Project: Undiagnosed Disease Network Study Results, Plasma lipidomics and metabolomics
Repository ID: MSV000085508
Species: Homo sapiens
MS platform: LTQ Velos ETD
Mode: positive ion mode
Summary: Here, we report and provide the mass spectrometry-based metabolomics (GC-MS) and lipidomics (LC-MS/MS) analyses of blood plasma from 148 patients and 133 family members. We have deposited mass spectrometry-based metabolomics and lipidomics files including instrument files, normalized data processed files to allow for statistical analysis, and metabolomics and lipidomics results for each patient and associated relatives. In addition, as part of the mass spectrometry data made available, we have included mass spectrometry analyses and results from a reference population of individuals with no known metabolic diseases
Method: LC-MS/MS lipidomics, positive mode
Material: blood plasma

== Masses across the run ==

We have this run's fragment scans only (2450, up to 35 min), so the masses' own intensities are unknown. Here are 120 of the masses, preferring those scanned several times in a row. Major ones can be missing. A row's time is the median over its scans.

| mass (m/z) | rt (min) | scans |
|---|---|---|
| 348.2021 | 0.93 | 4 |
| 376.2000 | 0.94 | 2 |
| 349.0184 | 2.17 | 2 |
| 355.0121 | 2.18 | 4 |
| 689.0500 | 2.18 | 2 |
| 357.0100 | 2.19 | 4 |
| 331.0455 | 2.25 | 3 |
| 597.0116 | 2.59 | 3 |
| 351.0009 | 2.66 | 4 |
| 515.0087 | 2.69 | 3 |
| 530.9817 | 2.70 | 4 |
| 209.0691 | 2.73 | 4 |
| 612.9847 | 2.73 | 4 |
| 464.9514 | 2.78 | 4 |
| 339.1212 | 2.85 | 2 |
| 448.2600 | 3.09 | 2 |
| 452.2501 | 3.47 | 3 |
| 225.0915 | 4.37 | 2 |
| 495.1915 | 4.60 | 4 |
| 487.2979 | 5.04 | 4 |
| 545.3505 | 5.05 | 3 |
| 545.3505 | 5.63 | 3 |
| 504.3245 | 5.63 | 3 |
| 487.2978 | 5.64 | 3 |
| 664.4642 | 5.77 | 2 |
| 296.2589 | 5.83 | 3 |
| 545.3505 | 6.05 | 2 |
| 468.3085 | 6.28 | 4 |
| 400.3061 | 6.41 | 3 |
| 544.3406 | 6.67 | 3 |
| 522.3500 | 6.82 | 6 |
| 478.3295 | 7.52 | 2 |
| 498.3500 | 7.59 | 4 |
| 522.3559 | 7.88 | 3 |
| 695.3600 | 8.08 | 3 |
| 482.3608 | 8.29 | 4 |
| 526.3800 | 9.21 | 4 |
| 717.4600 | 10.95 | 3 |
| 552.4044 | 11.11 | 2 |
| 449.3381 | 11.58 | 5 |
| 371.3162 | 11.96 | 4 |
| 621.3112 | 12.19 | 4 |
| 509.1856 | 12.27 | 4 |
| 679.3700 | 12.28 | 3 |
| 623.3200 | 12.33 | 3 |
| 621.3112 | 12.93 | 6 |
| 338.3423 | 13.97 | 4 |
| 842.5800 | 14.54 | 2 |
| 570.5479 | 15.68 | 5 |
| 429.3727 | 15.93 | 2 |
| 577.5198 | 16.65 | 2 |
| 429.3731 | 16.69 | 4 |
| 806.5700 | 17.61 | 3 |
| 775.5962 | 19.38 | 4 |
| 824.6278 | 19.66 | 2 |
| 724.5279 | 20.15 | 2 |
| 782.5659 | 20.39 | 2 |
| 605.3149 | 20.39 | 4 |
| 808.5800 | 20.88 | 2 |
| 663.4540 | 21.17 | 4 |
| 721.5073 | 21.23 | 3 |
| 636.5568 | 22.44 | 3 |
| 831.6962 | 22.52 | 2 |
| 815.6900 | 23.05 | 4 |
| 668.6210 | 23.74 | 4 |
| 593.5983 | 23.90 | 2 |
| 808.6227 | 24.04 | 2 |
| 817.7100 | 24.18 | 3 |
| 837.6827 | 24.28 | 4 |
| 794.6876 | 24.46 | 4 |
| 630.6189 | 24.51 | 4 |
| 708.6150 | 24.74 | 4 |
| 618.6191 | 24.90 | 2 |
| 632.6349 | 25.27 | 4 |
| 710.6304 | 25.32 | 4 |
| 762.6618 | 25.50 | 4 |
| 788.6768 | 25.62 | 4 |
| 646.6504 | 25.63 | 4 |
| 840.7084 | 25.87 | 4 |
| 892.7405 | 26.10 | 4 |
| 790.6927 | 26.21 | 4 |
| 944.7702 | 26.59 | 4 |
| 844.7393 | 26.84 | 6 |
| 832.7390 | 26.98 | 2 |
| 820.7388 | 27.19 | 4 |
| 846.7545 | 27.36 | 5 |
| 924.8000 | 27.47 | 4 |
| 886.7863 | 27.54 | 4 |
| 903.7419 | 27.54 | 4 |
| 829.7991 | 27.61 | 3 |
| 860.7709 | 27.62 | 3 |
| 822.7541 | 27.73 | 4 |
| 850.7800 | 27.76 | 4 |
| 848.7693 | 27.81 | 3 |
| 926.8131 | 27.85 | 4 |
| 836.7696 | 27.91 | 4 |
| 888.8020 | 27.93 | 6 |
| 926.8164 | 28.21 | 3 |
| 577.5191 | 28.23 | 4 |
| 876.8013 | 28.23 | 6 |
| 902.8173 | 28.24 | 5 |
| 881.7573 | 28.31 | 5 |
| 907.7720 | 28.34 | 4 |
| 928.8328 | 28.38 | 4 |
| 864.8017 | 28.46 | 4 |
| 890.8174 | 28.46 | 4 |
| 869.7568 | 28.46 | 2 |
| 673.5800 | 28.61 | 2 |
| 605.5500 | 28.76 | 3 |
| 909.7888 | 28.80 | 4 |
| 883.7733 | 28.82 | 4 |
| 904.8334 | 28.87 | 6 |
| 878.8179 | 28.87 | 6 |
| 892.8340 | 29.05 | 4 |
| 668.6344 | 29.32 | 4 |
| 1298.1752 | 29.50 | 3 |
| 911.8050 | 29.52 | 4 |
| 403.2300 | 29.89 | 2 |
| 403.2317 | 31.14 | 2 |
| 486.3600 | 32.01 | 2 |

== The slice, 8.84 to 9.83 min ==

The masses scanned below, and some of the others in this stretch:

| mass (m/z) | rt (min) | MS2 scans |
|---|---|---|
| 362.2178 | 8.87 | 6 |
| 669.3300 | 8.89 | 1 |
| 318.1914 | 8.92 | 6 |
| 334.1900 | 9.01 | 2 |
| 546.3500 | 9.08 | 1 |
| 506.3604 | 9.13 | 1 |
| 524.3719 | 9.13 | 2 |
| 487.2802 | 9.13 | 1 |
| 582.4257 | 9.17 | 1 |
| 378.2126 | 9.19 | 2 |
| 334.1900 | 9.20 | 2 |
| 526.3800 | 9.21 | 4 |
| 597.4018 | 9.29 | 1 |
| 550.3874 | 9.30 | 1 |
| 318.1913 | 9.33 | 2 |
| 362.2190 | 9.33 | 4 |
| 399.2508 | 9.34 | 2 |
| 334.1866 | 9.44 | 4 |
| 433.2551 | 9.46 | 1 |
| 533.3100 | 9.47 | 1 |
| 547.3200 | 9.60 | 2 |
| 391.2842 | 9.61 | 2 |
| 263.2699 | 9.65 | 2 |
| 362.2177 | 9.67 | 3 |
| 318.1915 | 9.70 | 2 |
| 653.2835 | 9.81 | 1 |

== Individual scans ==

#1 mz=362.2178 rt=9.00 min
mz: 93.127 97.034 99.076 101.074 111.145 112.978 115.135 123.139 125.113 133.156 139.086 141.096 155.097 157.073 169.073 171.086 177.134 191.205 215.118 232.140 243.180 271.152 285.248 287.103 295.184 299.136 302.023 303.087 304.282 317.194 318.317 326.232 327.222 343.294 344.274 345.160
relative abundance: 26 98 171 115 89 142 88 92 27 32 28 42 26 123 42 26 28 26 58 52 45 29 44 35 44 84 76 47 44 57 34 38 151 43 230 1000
The ion is C17H32NO7+. This scan alone may not settle the call.

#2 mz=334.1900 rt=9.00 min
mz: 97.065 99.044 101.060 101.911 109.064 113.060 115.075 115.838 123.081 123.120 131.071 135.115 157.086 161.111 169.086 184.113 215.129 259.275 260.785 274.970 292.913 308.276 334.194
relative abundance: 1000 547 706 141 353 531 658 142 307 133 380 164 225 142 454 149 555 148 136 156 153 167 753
Small ions: 157.086 C8H13O3+, 131.071 C6H11O3+, 123.081 C8H11O+, 113.060 C6H9O2+. Formula: undetermined. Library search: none.

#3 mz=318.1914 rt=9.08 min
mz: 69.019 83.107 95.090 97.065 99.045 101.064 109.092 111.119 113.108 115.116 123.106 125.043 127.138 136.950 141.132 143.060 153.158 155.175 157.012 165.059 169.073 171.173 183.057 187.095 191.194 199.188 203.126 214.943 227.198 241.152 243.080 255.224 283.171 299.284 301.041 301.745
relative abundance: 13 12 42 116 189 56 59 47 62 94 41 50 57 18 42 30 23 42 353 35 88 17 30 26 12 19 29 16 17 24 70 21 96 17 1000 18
The ion is C15H28NO6+. This scan alone may not settle the call. Some main peaks are unassigned, so the spectrum may be mixed.

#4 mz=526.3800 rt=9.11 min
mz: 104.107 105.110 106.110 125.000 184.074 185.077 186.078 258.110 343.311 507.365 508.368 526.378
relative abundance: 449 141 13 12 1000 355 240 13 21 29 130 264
Ion formula probably C26H55NO7P+. The selected precursor is its M+2 isotope peak. Confidence 0.84.

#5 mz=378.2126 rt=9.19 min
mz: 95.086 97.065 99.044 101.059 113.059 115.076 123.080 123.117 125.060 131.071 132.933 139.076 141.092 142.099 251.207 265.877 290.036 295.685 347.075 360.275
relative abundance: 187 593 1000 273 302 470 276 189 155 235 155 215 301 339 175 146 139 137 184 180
Ion formula probably C17H32NO8+. The call may need more than this one scan. Confidence 0.64.
Peak formulas, by exact mass:
- 141.092 = C8H13O2+
- 139.076 = C8H11O2+
- 131.071 = C6H11O3+
- 125.060 = C7H9O2+
- 123.117 = C9H15+
- 123.080 = C8H11O+
- 115.076 = C6H11O2+
- 113.059 = C6H9O2+
- 101.059 = C5H9O2+
- 99.044 = C5H7O2+
- 97.065 = C6H9O+
- 95.086 = C7H11+

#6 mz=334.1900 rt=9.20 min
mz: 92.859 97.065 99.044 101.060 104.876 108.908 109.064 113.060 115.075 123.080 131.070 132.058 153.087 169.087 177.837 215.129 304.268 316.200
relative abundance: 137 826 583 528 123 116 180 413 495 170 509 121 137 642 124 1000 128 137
Small ions: 123.080 C8H11O+, 113.060 C6H9O2+, 99.044 C5H7O2+. Formula: undetermined. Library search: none.

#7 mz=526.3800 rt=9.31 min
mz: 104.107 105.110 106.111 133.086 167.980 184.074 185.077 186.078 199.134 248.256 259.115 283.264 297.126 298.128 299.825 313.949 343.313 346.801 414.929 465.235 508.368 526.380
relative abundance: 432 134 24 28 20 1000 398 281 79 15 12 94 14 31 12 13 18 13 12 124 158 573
Ion formula probably C26H55NO7P+. The selected precursor is its M+2 isotope peak. Confidence 0.77.

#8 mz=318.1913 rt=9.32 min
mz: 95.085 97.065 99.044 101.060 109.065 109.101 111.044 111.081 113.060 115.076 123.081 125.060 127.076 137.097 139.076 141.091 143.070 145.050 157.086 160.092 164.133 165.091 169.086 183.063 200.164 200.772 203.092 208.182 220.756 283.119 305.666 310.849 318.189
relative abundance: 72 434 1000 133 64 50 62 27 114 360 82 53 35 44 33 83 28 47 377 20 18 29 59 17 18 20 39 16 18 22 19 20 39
C15H28NO6+; most likely C15H24O6 as [M+NH4]+. No structure assigned. Confidence 0.88.
Structure candidates for C15H24O6 [M+NH4]+, most likely first:
- CC=COC1C(C2COC(C)(C)O2)OC2OC(C)(C)OC21, p=11%
- not listed, p=89%
Peak formulas, by exact mass:
- 318.189 = C15H28NO6+ (precursor)
- 169.086 = C9H13O3+
- 157.086 = C8H13O3+
- 145.050 = C6H9O4+
- 141.091 = C8H13O2+
- 137.097 = C9H13O+
- 125.060 = C7H9O2+
- 123.081 = C8H11O+
- 115.076 = C6H11O2+
- 113.060 = C6H9O2+
- 111.044 = C6H7O2+
- 109.101 = C8H13+
- 109.065 = C7H9O+
- 101.060 = C5H9O2+
- 99.044 = C5H7O2+
- 97.065 = C6H9O+
- 95.085 = C7H11+

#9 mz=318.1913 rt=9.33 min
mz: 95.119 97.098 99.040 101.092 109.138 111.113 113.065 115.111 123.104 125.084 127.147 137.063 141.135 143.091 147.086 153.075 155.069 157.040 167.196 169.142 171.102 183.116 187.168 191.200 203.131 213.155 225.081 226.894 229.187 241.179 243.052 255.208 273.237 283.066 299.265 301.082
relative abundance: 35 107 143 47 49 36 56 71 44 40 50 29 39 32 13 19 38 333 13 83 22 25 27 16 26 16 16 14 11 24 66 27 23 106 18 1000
The ion is C15H28NO6+. This scan alone may not settle the call. Some main peaks are unassigned, so the spectrum may be mixed.

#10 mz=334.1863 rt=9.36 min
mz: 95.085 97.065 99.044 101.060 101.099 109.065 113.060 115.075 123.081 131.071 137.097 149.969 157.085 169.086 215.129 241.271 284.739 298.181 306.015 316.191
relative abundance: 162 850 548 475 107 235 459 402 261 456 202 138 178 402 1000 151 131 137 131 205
Ion formula probably C15H28NO7+. The call may need more than this one scan. Confidence 0.82.
Peak formulas, by exact mass:
- 215.129 = C11H19O4+
- 169.086 = C9H13O3+
- 137.097 = C9H13O+
- 131.071 = C6H11O3+
- 123.081 = C8H11O+
- 115.075 = C6H11O2+
- 113.060 = C6H9O2+
- 109.065 = C7H9O+
- 101.060 = C5H9O2+
- 99.044 = C5H7O2+
- 97.065 = C6H9O+
- 95.085 = C7H11+

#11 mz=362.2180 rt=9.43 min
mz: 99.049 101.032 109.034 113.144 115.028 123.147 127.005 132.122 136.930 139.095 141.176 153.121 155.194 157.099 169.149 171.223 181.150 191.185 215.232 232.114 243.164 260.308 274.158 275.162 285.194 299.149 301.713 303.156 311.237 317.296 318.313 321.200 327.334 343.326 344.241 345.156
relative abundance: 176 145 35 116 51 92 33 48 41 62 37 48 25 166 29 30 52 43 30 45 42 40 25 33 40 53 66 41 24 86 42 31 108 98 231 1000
The ion is C17H32NO7+. This scan alone may not settle the call.

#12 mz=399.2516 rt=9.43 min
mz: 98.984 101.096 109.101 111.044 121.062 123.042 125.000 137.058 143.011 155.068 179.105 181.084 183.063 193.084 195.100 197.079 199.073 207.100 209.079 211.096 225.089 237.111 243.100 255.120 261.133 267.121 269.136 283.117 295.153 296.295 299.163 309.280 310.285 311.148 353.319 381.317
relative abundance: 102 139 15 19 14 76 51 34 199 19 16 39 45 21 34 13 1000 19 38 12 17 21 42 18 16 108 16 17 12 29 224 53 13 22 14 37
[M+H]+ of C18H39O7P, probably Tri(butoxyethyl)phosphate, CCCCOCCOP(=O)(OCCOCCCC)OCCOCCCC. Confidence 0.90. Class: Organic phosphoric acids and derivatives.
Structure candidates for C18H39O7P [M+H]+, most likely first:
- Tri(butoxyethyl)phosphate, CCCCOCCOP(=O)(OCCOCCCC)OCCOCCCC, p=90%
- not listed, p=10%
Peak formulas, by exact mass:
- 299.163 = C12H28O6P+ (piece *OP(=O)(OCCOCCCC)OCCOCCCC)
- 243.100 = C8H20O6P+
- 199.073 = C6H16O5P+
- 143.011 = C2H8O5P+
- 125.000 = C2H6O4P+
- 101.096 = C6H13O+ (piece *CCOCCCC)
- 98.984 = H4O4P+

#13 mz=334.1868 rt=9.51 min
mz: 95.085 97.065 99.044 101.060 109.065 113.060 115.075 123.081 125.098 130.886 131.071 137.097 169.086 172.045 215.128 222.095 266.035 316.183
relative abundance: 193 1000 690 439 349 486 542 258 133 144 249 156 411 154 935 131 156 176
Ion formula probably C15H28NO7+. The call may need more than this one scan. Confidence 0.79.
Peak formulas, by exact mass:
- 215.128 = C11H19O4+
- 172.045 = C3H10NO7+
- 169.086 = C9H13O3+
- 137.097 = C9H13O+
- 131.071 = C6H11O3+
- 123.081 = C8H11O+
- 115.075 = C6H11O2+
- 113.060 = C6H9O2+
- 109.065 = C7H9O+
- 101.060 = C5H9O2+
- 99.044 = C5H7O2+
- 97.065 = C6H9O+
- 95.085 = C7H11+

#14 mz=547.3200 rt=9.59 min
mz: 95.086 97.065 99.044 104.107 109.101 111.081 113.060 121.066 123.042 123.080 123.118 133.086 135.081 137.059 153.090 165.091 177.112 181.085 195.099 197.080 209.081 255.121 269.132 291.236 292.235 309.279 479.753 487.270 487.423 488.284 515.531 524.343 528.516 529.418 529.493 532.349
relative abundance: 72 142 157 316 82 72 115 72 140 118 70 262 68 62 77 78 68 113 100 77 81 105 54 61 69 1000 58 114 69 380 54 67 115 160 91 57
Small ions: 133.086 C6H13O3+, 113.060 C6H9O2+, 111.081 C7H11O+, 109.101 C8H13+, 104.107 C5H14NO+, 99.044 C5H7O2+, 97.065 C6H9O+, 95.086 C7H11+. Possible markers: 133.086 (polyethylene glycol unit), 104.107 (choline). Formula: undetermined. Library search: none.

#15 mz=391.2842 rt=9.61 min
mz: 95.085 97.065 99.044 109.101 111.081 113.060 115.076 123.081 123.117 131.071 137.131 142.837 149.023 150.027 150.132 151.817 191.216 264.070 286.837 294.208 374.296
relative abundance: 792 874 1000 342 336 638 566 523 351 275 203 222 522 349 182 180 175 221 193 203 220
C24H39O4+; most likely C24H38O4 as [M+H]+. No structure assigned. Confidence 0.77.
Peak formulas, by exact mass:
- 149.023 = C8H5O3+
- 131.071 = C6H11O3+
- 123.117 = C9H15+
- 123.081 = C8H11O+
- 115.076 = C6H11O2+
- 113.060 = C6H9O2+
- 111.081 = C7H11O+
- 109.101 = C8H13+
- 99.044 = C5H7O2+
- 97.065 = C6H9O+
- 95.085 = C7H11+

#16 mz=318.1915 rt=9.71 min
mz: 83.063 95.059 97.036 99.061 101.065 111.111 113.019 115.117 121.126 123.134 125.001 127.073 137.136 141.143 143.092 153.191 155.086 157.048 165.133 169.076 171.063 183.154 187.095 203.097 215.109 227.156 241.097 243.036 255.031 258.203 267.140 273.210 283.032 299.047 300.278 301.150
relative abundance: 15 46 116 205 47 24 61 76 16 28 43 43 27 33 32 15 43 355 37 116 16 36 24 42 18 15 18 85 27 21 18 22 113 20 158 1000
The ion is C15H28NO6+. This scan alone may not settle the call.

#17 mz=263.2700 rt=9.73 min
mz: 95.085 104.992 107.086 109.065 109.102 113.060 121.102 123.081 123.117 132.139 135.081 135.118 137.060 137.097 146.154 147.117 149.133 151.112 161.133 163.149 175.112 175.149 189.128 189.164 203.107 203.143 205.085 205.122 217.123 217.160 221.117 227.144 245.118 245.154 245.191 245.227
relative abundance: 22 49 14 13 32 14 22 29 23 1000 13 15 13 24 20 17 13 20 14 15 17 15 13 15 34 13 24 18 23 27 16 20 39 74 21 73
Ion formula probably C14H35N2O2+. Confidence 0.74.
Peak formulas, by exact mass:
- 132.139 = C7H18NO+

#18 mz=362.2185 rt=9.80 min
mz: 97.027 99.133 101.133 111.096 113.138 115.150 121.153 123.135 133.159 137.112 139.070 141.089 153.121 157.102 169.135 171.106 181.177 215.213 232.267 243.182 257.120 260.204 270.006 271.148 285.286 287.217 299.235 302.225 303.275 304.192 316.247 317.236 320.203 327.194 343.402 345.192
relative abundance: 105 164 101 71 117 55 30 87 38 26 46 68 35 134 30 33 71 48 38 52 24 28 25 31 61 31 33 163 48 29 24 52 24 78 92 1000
Ion formula probably C18H28N5O3+. Confidence 0.66.
Peak formulas, by exact mass:
- 345.192 = C18H25N4O3+ (loss of NH3)
- 243.182 = C11H23N4O2+
- 157.102 = C12H13+
- 101.133 = C7H17+
- 97.027 = C3H3N3O+•

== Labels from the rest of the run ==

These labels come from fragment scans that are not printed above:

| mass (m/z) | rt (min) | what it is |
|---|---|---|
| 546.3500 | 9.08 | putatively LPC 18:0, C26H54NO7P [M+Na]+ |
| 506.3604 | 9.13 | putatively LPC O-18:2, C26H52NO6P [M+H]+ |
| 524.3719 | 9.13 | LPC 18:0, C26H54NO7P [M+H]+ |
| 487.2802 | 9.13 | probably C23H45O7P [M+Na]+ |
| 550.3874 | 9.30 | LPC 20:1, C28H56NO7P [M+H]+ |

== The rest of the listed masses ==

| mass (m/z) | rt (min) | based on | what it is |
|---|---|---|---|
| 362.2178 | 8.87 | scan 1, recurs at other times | probably C17H32NO7+ (perhaps background, or a peak's tail) |
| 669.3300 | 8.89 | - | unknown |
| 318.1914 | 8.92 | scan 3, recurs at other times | probably C15H28NO6+ (the spectrum may be mixed) (perhaps background, or a peak's tail) |
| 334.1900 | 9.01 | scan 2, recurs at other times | unknown (perhaps background, or a peak's tail) |
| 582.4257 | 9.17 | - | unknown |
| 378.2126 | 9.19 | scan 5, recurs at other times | tentatively C17H32NO8+ (perhaps background, or a peak's tail) |
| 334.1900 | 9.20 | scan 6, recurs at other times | unknown (perhaps background, or a peak's tail) |
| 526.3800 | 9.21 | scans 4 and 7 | perhaps an isotope peak of C26H55NO7P+ |
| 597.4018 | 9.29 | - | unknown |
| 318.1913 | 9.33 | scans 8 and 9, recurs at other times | probably C15H24O6 [M+NH4]+ (perhaps background, or a peak's tail) |
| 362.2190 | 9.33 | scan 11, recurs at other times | probably C17H32NO7+ (perhaps background, or a peak's tail) |
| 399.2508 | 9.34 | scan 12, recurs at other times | likely Tri(butoxyethyl)phosphate, C18H39O7P [M+H]+, usually a lab contaminant (perhaps background, or a peak's tail) |
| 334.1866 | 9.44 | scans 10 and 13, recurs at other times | tentatively C15H28NO7+ (perhaps background, or a peak's tail) |
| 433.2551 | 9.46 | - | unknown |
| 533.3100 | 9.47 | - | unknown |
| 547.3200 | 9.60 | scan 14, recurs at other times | unknown (perhaps background, or a peak's tail) |
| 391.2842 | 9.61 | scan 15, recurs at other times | probably C24H38O4 [M+H]+ (perhaps background, or a peak's tail) |
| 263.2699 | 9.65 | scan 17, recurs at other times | tentatively C14H35N2O2+ (perhaps background, or a peak's tail) |
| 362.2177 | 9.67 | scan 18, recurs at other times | tentatively C18H28N5O3+ (perhaps background, or a peak's tail) |
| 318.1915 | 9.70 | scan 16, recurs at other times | probably C15H28NO6+ (perhaps background, or a peak's tail) |
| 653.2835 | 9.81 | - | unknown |